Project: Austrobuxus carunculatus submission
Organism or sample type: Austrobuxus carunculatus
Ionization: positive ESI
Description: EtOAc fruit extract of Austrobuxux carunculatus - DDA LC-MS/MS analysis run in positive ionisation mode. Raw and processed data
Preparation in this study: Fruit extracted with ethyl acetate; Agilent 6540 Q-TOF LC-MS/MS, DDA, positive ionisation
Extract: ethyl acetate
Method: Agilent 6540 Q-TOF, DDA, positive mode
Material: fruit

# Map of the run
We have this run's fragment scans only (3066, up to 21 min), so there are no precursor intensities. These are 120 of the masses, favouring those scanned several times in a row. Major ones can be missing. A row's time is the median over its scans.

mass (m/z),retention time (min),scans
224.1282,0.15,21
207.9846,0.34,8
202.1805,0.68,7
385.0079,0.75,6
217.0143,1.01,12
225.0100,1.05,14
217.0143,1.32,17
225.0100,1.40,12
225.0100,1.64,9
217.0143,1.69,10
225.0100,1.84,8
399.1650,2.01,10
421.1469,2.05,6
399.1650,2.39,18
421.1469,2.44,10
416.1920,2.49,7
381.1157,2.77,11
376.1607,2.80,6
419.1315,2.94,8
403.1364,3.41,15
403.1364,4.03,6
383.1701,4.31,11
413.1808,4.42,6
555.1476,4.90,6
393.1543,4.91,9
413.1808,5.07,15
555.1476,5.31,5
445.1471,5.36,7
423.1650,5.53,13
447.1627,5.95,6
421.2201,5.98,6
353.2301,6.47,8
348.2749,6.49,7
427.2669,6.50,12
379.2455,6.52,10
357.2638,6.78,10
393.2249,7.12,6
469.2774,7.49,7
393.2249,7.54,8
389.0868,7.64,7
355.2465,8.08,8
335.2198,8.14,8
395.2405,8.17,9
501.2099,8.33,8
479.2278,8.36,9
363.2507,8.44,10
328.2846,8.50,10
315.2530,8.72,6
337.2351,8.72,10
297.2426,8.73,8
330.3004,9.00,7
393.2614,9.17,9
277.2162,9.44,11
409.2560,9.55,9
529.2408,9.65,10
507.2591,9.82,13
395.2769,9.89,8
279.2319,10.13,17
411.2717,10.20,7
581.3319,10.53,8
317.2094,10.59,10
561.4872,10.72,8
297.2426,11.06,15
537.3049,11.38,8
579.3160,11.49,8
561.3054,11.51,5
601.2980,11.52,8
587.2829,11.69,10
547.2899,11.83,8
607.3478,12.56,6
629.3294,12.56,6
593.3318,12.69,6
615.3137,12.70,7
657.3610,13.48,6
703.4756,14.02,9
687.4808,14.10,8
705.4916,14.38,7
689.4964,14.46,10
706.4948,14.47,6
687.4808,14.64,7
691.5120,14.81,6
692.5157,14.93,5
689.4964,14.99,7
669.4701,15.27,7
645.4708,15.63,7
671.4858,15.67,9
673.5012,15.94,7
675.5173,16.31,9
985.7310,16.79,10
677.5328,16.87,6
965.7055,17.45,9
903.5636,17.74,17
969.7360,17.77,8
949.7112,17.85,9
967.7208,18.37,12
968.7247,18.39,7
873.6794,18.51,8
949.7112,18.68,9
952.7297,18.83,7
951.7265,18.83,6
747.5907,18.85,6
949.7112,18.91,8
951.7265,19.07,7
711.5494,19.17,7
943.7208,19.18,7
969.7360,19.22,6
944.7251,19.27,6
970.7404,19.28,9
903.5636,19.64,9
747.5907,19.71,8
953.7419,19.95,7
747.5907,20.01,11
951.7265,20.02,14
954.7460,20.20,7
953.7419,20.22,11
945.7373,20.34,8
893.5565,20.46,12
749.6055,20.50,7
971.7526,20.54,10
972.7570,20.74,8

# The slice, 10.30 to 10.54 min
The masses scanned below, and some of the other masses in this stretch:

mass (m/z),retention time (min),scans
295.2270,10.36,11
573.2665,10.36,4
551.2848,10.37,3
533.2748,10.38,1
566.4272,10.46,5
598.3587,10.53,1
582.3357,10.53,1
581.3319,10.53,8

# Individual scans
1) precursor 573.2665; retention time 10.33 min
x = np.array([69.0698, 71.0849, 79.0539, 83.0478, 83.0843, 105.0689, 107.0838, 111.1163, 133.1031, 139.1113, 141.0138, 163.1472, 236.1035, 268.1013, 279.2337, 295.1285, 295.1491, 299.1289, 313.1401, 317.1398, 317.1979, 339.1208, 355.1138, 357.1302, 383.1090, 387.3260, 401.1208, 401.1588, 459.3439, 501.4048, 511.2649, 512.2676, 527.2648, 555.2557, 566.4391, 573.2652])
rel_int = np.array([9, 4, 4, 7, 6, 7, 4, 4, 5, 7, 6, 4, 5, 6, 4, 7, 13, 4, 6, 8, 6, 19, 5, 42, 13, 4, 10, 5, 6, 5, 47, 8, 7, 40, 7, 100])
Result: Tentative composition C29H42NaO10+. Confidence 0.84.
Assigned peaks:
69.0698 = C5H9+
71.0849 = C5H11+
79.0539 = C6H7+
105.0689 = C8H9+
111.1163 = C8H15+
139.1113 = C9H15O+
163.1472 = C12H19+
236.1035 = C13H16O4+•
313.1401 = C17H22NaO4+
339.1208 = C18H20NaO5+
355.1138 = C18H20NaO6+
357.1302 = C18H22NaO6+
383.1090 = C19H20NaO7+
401.1208 = C19H22NaO8+
401.1588 = C22H25O7+
511.2649 = C28H40NaO7+
555.2557 = C29H40NaO9+
573.2652 = precursor

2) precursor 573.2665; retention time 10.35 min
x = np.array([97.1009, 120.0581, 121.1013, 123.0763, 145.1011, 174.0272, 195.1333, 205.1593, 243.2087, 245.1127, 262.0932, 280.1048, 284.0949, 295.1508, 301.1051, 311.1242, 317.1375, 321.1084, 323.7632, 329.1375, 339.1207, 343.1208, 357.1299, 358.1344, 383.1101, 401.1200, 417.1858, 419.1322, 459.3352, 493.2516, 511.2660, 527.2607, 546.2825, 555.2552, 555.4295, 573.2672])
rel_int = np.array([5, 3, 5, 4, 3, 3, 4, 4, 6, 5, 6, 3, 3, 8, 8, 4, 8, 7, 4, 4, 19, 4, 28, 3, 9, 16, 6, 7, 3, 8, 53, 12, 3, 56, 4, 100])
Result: C29H42NaO10+; most likely C29H42O10 as [M+Na]+. No structure assigned. Confidence 0.94.
Assigned peaks:
97.1009 = C7H13+
121.1013 = C9H13+
145.1011 = C11H13+
205.1593 = C14H21O+
295.1508 = C14H24NaO5+
301.1051 = C15H18NaO5+
311.1242 = C17H20NaO4+
317.1375 = C18H21O5+
321.1084 = C18H18NaO4+
329.1375 = C19H21O5+
339.1207 = C18H20NaO5+
357.1299 = C18H22NaO6+
383.1101 = C19H20NaO7+
401.1200 = C19H22NaO8+
511.2660 = C28H40NaO7+
527.2607 = C28H40NaO8+
555.2552 = C29H40NaO9+
573.2672 = precursor

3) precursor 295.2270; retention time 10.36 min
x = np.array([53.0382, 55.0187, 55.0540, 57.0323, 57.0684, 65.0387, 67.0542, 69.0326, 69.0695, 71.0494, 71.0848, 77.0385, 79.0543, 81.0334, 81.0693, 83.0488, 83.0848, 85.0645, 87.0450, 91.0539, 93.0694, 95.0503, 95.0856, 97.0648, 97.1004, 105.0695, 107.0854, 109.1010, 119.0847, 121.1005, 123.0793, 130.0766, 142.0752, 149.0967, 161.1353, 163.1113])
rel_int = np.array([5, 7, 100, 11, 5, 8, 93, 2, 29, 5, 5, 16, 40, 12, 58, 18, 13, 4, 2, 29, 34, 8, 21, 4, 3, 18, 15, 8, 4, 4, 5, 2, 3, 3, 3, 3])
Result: C18H31O3+; most likely C18H30O3 as [M+H]+. No structure assigned. Confidence 0.73.
Assigned peaks:
53.0382 = C4H5+
55.0187 = C3H3O+
55.0540 = C4H7+
65.0387 = C5H5+
67.0542 = C5H7+
69.0695 = C5H9+
71.0494 = C4H7O+
71.0848 = C5H11+
77.0385 = C6H5+
79.0543 = C6H7+
81.0334 = C5H5O+
81.0693 = C6H9+
83.0488 = C5H7O+
83.0848 = C6H11+
85.0645 = C5H9O+
91.0539 = C7H7+
93.0694 = C7H9+
95.0856 = C7H11+
97.0648 = C6H9O+
105.0695 = C8H9+
107.0854 = C8H11+
109.1010 = C8H13+
119.0847 = C9H11+

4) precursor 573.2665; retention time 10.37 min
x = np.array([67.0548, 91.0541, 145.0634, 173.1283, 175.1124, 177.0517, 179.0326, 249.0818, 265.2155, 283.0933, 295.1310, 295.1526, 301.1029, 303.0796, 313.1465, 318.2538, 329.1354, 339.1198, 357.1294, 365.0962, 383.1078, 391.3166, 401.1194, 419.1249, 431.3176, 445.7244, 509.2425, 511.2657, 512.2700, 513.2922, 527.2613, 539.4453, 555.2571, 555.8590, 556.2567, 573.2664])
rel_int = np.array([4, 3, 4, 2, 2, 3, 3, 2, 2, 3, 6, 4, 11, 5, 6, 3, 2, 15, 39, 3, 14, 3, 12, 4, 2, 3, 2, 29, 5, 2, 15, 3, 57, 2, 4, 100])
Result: C29H42NaO10+; most likely C29H42O10 as [M+Na]+. No structure assigned. Confidence 0.94.
Assigned peaks:
67.0548 = C5H7+
91.0541 = C7H7+
177.0517 = C8H10NaO3+
283.0933 = C15H16NaO4+
295.1310 = C17H20NaO3+
295.1526 = C16H23O5+
329.1354 = C17H22NaO5+
339.1198 = C18H20NaO5+
357.1294 = C18H22NaO6+
401.1194 = C19H22NaO8+
511.2657 = C28H40NaO7+
527.2613 = C28H40NaO8+
555.2571 = C29H40NaO9+
573.2664 = precursor

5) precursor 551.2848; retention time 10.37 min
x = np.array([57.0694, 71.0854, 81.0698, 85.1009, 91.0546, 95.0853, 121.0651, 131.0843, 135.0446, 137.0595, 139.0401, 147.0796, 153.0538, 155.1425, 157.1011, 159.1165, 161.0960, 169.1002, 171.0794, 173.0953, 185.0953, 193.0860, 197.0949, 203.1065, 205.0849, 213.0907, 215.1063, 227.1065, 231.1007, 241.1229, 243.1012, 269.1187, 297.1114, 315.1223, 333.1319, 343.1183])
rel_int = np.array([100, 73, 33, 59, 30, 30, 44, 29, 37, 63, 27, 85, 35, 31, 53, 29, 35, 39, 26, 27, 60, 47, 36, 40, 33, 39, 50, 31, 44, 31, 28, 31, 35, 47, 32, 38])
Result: Appears at about the same time as scan 2, and the two masses fit one molecule, C29H42O10, as [M+Na]+ there and [M+H]+ here. That would make the ion C29H43O10+.
Assigned peaks:
57.0694 = C4H9+
71.0854 = C5H11+
81.0698 = C6H9+
85.1009 = C6H13+
91.0546 = C7H7+
95.0853 = C7H11+
121.0651 = C8H9O+
135.0446 = C8H7O2+
137.0595 = C8H9O2+
147.0796 = C10H11O+
153.0538 = C8H9O3+
155.1425 = C10H19O+
157.1011 = C12H13+
159.1165 = C12H15+
161.0960 = C11H13O+
169.1002 = C13H13+
171.0794 = C12H11O+
173.0953 = C12H13O+
185.0953 = C13H13O+
193.0860 = C11H13O3+
197.0949 = C14H13O+
203.1065 = C13H15O2+
205.0849 = C12H13O3+
213.0907 = C14H13O2+
215.1063 = C14H15O2+
227.1065 = C15H15O2+
231.1007 = C14H15O3+
241.1229 = C16H17O2+
243.1012 = C15H15O3+
297.1114 = C18H17O4+
315.1223 = C18H19O5+
333.1319 = C18H21O6+

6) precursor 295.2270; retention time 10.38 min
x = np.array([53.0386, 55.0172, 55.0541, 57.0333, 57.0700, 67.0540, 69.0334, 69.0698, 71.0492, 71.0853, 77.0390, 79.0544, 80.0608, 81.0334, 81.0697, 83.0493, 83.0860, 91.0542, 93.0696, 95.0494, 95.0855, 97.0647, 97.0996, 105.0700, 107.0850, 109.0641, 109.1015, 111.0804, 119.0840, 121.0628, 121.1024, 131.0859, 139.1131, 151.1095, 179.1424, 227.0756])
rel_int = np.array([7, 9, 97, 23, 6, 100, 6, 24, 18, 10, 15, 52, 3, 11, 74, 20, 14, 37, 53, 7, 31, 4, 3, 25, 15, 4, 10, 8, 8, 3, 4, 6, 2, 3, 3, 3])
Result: C18H31O3+; most likely C18H30O3 as [M+H]+. No structure assigned. Confidence 0.73.
Assigned peaks:
53.0386 = C4H5+
55.0172 = C3H3O+
55.0541 = C4H7+
57.0333 = C3H5O+
57.0700 = C4H9+
67.0540 = C5H7+
69.0334 = C4H5O+
69.0698 = C5H9+
71.0492 = C4H7O+
71.0853 = C5H11+
77.0390 = C6H5+
79.0544 = C6H7+
81.0334 = C5H5O+
81.0697 = C6H9+
83.0493 = C5H7O+
83.0860 = C6H11+
91.0542 = C7H7+
93.0696 = C7H9+
95.0494 = C6H7O+
95.0855 = C7H11+
97.0647 = C6H9O+
105.0700 = C8H9+
107.0850 = C8H11+
109.1015 = C8H13+
111.0804 = C7H11O+
131.0859 = C10H11+

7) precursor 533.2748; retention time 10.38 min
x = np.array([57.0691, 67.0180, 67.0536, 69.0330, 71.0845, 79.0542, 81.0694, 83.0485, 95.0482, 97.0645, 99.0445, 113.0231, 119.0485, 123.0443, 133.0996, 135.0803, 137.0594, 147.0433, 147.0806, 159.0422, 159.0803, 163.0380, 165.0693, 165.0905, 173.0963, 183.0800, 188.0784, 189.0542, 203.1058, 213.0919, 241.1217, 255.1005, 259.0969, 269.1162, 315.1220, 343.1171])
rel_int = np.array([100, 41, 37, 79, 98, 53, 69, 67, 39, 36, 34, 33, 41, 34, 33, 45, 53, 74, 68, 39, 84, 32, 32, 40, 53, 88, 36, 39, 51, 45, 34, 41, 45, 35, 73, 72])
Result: Tentative composition C29H41O9+. Confidence 0.85.
Assigned peaks:
57.0691 = C4H9+
67.0180 = C4H3O+
67.0536 = C5H7+
69.0330 = C4H5O+
71.0845 = C5H11+
79.0542 = C6H7+
81.0694 = C6H9+
83.0485 = C5H7O+
95.0482 = C6H7O+
97.0645 = C6H9O+
99.0445 = C5H7O2+
113.0231 = C5H5O3+
119.0485 = C8H7O+
123.0443 = C7H7O2+
135.0803 = C9H11O+
137.0594 = C8H9O2+
147.0433 = C9H7O2+
147.0806 = C10H11O+
159.0803 = C11H11O+
163.0380 = C9H7O3+
165.0693 = C13H9+
165.0905 = C10H13O2+
173.0963 = C12H13O+
183.0800 = C13H11O+
189.0542 = C11H9O3+
203.1058 = C13H15O2+
241.1217 = C16H17O2+
255.1005 = C16H15O3+
259.0969 = C15H15O4+
269.1162 = C17H17O3+
315.1220 = C18H19O5+
343.1171 = C19H19O6+

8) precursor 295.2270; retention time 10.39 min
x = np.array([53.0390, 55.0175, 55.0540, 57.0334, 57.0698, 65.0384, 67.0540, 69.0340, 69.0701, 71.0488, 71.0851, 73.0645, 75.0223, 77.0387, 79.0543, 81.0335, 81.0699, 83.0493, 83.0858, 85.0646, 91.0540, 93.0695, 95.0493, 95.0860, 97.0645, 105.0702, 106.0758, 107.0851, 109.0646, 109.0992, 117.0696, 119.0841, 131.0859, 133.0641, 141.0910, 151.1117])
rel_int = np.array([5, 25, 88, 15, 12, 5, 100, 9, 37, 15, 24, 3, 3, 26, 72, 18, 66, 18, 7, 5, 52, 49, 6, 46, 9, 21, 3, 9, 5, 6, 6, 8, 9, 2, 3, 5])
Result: C18H31O3+; most likely C18H30O3 as [M+H]+. No structure assigned. Confidence 0.73.
Assigned peaks:
53.0390 = C4H5+
55.0175 = C3H3O+
55.0540 = C4H7+
57.0334 = C3H5O+
57.0698 = C4H9+
65.0384 = C5H5+
67.0540 = C5H7+
69.0340 = C4H5O+
69.0701 = C5H9+
71.0488 = C4H7O+
71.0851 = C5H11+
77.0387 = C6H5+
79.0543 = C6H7+
81.0335 = C5H5O+
81.0699 = C6H9+
83.0493 = C5H7O+
83.0858 = C6H11+
85.0646 = C5H9O+
91.0540 = C7H7+
93.0695 = C7H9+
95.0493 = C6H7O+
95.0860 = C7H11+
97.0645 = C6H9O+
105.0702 = C8H9+
107.0851 = C8H11+
109.0646 = C7H9O+
117.0696 = C9H9+
131.0859 = C10H11+
151.1117 = C10H15O+

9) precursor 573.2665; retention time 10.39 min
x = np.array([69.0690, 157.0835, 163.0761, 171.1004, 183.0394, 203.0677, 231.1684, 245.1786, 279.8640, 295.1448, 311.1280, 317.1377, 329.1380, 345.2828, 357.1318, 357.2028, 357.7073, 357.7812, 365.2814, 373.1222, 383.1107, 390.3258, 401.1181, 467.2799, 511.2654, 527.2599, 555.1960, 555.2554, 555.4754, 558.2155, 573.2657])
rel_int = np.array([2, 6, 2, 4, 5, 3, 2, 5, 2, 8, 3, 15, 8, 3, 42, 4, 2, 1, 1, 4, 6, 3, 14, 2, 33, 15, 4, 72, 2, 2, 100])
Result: C29H42NaO10+; most likely C29H42O10 as [M+Na]+. No structure assigned. Confidence 0.94.
Assigned peaks:
157.0835 = C6H14NaO3+
203.0677 = C10H12NaO3+
311.1280 = C19H19O4+
317.1377 = C18H21O5+
329.1380 = C19H21O5+
357.2028 = C20H30NaO4+
383.1107 = C19H20NaO7+
511.2654 = C28H40NaO7+
527.2599 = C28H40NaO8+
555.2554 = C29H40NaO9+
573.2657 = precursor

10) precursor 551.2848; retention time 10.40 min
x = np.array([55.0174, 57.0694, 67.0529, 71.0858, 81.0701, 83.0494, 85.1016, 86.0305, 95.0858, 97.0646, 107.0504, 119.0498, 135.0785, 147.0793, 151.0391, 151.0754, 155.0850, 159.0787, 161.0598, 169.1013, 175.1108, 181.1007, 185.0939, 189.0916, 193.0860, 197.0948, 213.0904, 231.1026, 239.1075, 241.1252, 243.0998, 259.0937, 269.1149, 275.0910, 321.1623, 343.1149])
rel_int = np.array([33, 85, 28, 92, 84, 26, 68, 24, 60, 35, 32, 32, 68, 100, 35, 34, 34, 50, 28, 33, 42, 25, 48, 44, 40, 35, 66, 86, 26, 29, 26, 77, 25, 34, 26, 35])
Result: Appears at about the same time as scan 2, and the two masses fit one molecule, C29H42O10, as [M+Na]+ there and [M+H]+ here. That would make the ion C29H43O10+.
Assigned peaks:
55.0174 = C3H3O+
57.0694 = C4H9+
71.0858 = C5H11+
81.0701 = C6H9+
83.0494 = C5H7O+
85.1016 = C6H13+
95.0858 = C7H11+
97.0646 = C6H9O+
119.0498 = C8H7O+
147.0793 = C10H11O+
151.0391 = C8H7O3+
151.0754 = C9H11O2+
155.0850 = C12H11+
161.0598 = C10H9O2+
169.1013 = C13H13+
175.1108 = C12H15O+
181.1007 = C14H13+
189.0916 = C12H13O2+
193.0860 = C11H13O3+
213.0904 = C14H13O2+
275.0910 = C15H15O5+

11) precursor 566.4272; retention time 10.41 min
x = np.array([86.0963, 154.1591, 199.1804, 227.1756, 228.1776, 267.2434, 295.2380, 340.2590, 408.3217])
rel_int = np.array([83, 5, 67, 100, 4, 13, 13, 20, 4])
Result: C30H56N5O5+; most likely C30H55N5O5 as [M+H]+. No structure assigned. Confidence 0.97.
Chance of each structure for C30H55N5O5 [M+H]+:
0.19 CC(C)CC1NC(=O)C(CC(C)C)NC(=O)C(CC(C)C)NC(=O)C(CC(C)C)NC(=O)C(CC(C)C)NC1=O
0.13 Viscumamide, CCC(C)C1NC(=O)C(CC(C)C)NC(=O)C(C(C)CC)NC(=O)C(CC(C)C)NC(=O)C(CC(C)C)NC1=O
0.07 Clavatustide C, CCC(C)C1NC(=O)C(CC(C)C)NC(=O)C(CC(C)C)NC(=O)C(CC(C)C)NC(=O)C(C(C)CC)NC1=O
0.07 Cyclo-(L-Ile-Leu-Leu-Leu-Leu), CCC(C)C1NC(=O)C(CC(C)C)NC(=O)C(CC(C)C)NC(=O)C(CC(C)C)NC(=O)C(CC(C)C)NC1=O
0.54 none of these
Assigned peaks:
86.0963 = C5H12N+
154.1591 = C10H20N+
199.1804 = C11H23N2O+
227.1756 = C12H23N2O2+
267.2434 = C16H31N2O+
295.2380 = C17H31N2O2+
340.2590 = C18H34N3O3+
408.3217 = C23H42N3O3+

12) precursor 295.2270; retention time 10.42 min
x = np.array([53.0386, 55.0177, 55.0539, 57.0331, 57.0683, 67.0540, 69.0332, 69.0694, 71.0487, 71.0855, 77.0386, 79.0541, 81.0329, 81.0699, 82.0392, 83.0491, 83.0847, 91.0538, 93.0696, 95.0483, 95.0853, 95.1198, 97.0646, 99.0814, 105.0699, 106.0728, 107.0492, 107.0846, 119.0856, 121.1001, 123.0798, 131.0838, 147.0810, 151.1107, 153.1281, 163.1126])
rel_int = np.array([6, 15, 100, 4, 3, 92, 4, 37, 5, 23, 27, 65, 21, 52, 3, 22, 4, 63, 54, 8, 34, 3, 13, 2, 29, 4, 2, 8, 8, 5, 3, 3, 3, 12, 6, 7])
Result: C18H31O3+; most likely C18H30O3 as [M+H]+. No structure assigned. Confidence 0.73.
Assigned peaks:
53.0386 = C4H5+
55.0177 = C3H3O+
55.0539 = C4H7+
57.0331 = C3H5O+
67.0540 = C5H7+
69.0332 = C4H5O+
69.0694 = C5H9+
71.0487 = C4H7O+
71.0855 = C5H11+
77.0386 = C6H5+
79.0541 = C6H7+
81.0329 = C5H5O+
81.0699 = C6H9+
83.0491 = C5H7O+
83.0847 = C6H11+
91.0538 = C7H7+
93.0696 = C7H9+
95.0483 = C6H7O+
95.0853 = C7H11+
97.0646 = C6H9O+
105.0699 = C8H9+
107.0846 = C8H11+
119.0856 = C9H11+
121.1001 = C9H13+
151.1107 = C10H15O+
153.1281 = C10H17O+

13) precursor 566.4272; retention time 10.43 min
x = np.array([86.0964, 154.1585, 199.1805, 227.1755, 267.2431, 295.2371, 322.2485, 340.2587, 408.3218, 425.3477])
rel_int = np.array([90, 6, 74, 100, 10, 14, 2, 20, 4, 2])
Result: C30H56N5O5+; most likely C30H55N5O5 as [M+H]+. No structure assigned. Confidence 0.96. Likely class: Carboxylic acids and derivatives.
Chance of each structure for C30H55N5O5 [M+H]+:
0.19 CC(C)CC1NC(=O)C(CC(C)C)NC(=O)C(CC(C)C)NC(=O)C(CC(C)C)NC(=O)C(CC(C)C)NC1=O
0.13 Viscumamide, CCC(C)C1NC(=O)C(CC(C)C)NC(=O)C(C(C)CC)NC(=O)C(CC(C)C)NC(=O)C(CC(C)C)NC1=O
0.07 Clavatustide C, CCC(C)C1NC(=O)C(CC(C)C)NC(=O)C(CC(C)C)NC(=O)C(CC(C)C)NC(=O)C(C(C)CC)NC1=O
0.07 Cyclo-(L-Ile-Leu-Leu-Leu-Leu), CCC(C)C1NC(=O)C(CC(C)C)NC(=O)C(CC(C)C)NC(=O)C(CC(C)C)NC(=O)C(CC(C)C)NC1=O
0.54 none of these
Assigned peaks:
86.0964 = C5H12N+
154.1585 = C10H20N+
199.1805 = C11H23N2O+
227.1755 = C12H23N2O2+
267.2431 = C16H31N2O+
295.2371 = C17H31N2O2+
340.2587 = C18H34N3O3+

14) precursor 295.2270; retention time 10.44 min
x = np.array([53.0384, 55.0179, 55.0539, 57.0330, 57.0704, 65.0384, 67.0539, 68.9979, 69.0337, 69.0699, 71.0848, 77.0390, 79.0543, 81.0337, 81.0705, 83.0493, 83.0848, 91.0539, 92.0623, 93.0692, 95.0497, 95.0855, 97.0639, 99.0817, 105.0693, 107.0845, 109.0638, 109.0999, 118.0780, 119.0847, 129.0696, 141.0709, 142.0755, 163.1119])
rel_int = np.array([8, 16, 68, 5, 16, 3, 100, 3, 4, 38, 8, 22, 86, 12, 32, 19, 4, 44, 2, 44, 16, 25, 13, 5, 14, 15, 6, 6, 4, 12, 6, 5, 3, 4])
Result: C18H31O3+; most likely C18H30O3 as [M+H]+. No structure assigned. Confidence 0.73.
Assigned peaks:
53.0384 = C4H5+
55.0179 = C3H3O+
55.0539 = C4H7+
57.0330 = C3H5O+
57.0704 = C4H9+
67.0539 = C5H7+
69.0337 = C4H5O+
69.0699 = C5H9+
71.0848 = C5H11+
77.0390 = C6H5+
79.0543 = C6H7+
81.0337 = C5H5O+
81.0705 = C6H9+
83.0493 = C5H7O+
91.0539 = C7H7+
93.0692 = C7H9+
95.0497 = C6H7O+
95.0855 = C7H11+
97.0639 = C6H9O+
105.0693 = C8H9+
107.0845 = C8H11+
109.0638 = C7H9O+
119.0847 = C9H11+
129.0696 = C10H9+

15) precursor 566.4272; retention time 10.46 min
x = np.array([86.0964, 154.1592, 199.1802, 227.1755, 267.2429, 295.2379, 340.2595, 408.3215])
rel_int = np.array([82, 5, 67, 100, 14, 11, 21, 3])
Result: C30H56N5O5+; most likely C30H55N5O5 as [M+H]+. No structure assigned. Confidence 0.97. Likely class: Carboxylic acids and derivatives.
Chance of each structure for C30H55N5O5 [M+H]+:
0.19 CC(C)CC1NC(=O)C(CC(C)C)NC(=O)C(CC(C)C)NC(=O)C(CC(C)C)NC(=O)C(CC(C)C)NC1=O
0.13 Viscumamide, CCC(C)C1NC(=O)C(CC(C)C)NC(=O)C(C(C)CC)NC(=O)C(CC(C)C)NC(=O)C(CC(C)C)NC1=O
0.07 Clavatustide C, CCC(C)C1NC(=O)C(CC(C)C)NC(=O)C(CC(C)C)NC(=O)C(CC(C)C)NC(=O)C(C(C)CC)NC1=O
0.07 Cyclo-(L-Ile-Leu-Leu-Leu-Leu), CCC(C)C1NC(=O)C(CC(C)C)NC(=O)C(CC(C)C)NC(=O)C(CC(C)C)NC(=O)C(CC(C)C)NC1=O
0.54 none of these
Assigned peaks:
86.0964 = C5H12N+
154.1592 = C10H20N+
199.1802 = C11H23N2O+
227.1755 = C12H23N2O2+
267.2429 = C16H31N2O+
295.2379 = C17H31N2O2+
340.2595 = C18H34N3O3+

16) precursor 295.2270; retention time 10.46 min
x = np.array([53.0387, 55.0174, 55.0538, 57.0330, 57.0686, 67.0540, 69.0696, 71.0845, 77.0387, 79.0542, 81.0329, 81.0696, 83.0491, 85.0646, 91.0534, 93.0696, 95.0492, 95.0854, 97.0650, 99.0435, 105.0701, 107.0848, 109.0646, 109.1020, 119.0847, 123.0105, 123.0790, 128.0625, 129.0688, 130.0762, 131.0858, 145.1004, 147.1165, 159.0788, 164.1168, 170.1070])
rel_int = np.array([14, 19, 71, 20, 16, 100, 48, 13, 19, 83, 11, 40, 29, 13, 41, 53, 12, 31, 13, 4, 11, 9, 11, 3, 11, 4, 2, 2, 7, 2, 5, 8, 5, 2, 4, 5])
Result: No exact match. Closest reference: Chaulmoogric Acid, O=C(O)CCCCCCCCCCCCC1C=CCC1 ([M+H]+ 281.2475), shifted by +13.9793 (+O -H2). That gives C18H30O3 ([M+H]+). Reads as CH2 oxidized to a carbonyl. Treat the relationship as a lead only.
Assigned peaks:
53.0387 = C4H5+
55.0174 = C3H3O+
55.0538 = C4H7+
57.0330 = C3H5O+
67.0540 = C5H7+
69.0696 = C5H9+
71.0845 = C5H11+
79.0542 = C6H7+
81.0329 = C5H5O+
81.0696 = C6H9+
83.0491 = C5H7O+
85.0646 = C5H9O+
91.0534 = C7H7+
93.0696 = C7H9+
95.0492 = C6H7O+
95.0854 = C7H11+
97.0650 = C6H9O+
105.0701 = C8H9+
107.0848 = C8H11+
109.0646 = C7H9O+
109.1020 = C8H13+
119.0847 = C9H11+
131.0858 = C10H11+
147.1165 = C11H15+

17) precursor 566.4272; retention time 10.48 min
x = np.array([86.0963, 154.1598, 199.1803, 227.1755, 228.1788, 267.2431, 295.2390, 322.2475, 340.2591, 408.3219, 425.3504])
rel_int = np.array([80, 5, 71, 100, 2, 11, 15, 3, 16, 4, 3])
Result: C30H56N5O5+; most likely C30H55N5O5 as [M+H]+. No structure assigned. Confidence 0.97. Likely class: Carboxylic acids and derivatives.
Chance of each structure for C30H55N5O5 [M+H]+:
0.19 CC(C)CC1NC(=O)C(CC(C)C)NC(=O)C(CC(C)C)NC(=O)C(CC(C)C)NC(=O)C(CC(C)C)NC1=O
0.13 Viscumamide, CCC(C)C1NC(=O)C(CC(C)C)NC(=O)C(C(C)CC)NC(=O)C(CC(C)C)NC(=O)C(CC(C)C)NC1=O
0.07 Clavatustide C, CCC(C)C1NC(=O)C(CC(C)C)NC(=O)C(CC(C)C)NC(=O)C(CC(C)C)NC(=O)C(C(C)CC)NC1=O
0.07 Cyclo-(L-Ile-Leu-Leu-Leu-Leu), CCC(C)C1NC(=O)C(CC(C)C)NC(=O)C(CC(C)C)NC(=O)C(CC(C)C)NC(=O)C(CC(C)C)NC1=O
0.54 none of these
Assigned peaks:
86.0963 = C5H12N+
154.1598 = C10H20N+
199.1803 = C11H23N2O+
227.1755 = C12H23N2O2+
267.2431 = C16H31N2O+
340.2591 = C18H34N3O3+

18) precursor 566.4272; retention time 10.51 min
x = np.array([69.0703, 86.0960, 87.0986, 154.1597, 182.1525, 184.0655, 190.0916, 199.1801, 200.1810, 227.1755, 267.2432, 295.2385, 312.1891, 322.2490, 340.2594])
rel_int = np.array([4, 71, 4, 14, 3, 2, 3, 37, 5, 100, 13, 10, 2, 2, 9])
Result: C30H56N5O5+; most likely C30H55N5O5 as [M+H]+. No structure assigned. Confidence 0.94. Likely class: Carboxylic acids and derivatives.
Chance of each structure for C30H55N5O5 [M+H]+:
0.19 CC(C)CC1NC(=O)C(CC(C)C)NC(=O)C(CC(C)C)NC(=O)C(CC(C)C)NC(=O)C(CC(C)C)NC1=O
0.13 Viscumamide, CCC(C)C1NC(=O)C(CC(C)C)NC(=O)C(C(C)CC)NC(=O)C(CC(C)C)NC(=O)C(CC(C)C)NC1=O
0.07 Clavatustide C, CCC(C)C1NC(=O)C(CC(C)C)NC(=O)C(CC(C)C)NC(=O)C(CC(C)C)NC(=O)C(C(C)CC)NC1=O
0.07 Cyclo-(L-Ile-Leu-Leu-Leu-Leu), CCC(C)C1NC(=O)C(CC(C)C)NC(=O)C(CC(C)C)NC(=O)C(CC(C)C)NC(=O)C(CC(C)C)NC1=O
0.54 none of these
Assigned peaks:
86.0960 = C5H12N+
154.1597 = C10H20N+
199.1801 = C11H23N2O+
227.1755 = C12H23N2O2+
267.2432 = C16H31N2O+
295.2385 = C17H31N2O2+
340.2594 = C18H34N3O3+

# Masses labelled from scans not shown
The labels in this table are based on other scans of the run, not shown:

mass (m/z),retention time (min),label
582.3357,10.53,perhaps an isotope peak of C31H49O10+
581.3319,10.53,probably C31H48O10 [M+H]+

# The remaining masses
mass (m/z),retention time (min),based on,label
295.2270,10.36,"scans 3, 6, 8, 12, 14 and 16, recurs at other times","probably C18H30O3 [M+H]+ (perhaps background, or a peak's tail)"
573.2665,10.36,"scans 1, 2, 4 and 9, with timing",probably [M+Na]+ of the molecule that gives 551.2848 (C29H42O10)
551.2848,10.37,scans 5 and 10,probably C29H42O10 [M+H]+
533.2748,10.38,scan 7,tentatively C29H41O9+
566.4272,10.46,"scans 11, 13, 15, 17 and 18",probably C30H55N5O5 [M+H]+
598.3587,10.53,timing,probably [M+NH4]+ of the molecule that gives 581.3319 (C31H48O10)

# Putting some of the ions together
- At 10.37 min, 2 masses probably come from one molecule, C29H42O10: 551.2848 [M+H]+ and 573.2665 [M+Na]+.
- At 10.53 min, 2 masses probably come from one molecule, C31H48O10: 581.3319 [M+H]+ and 598.3587 [M+NH4]+.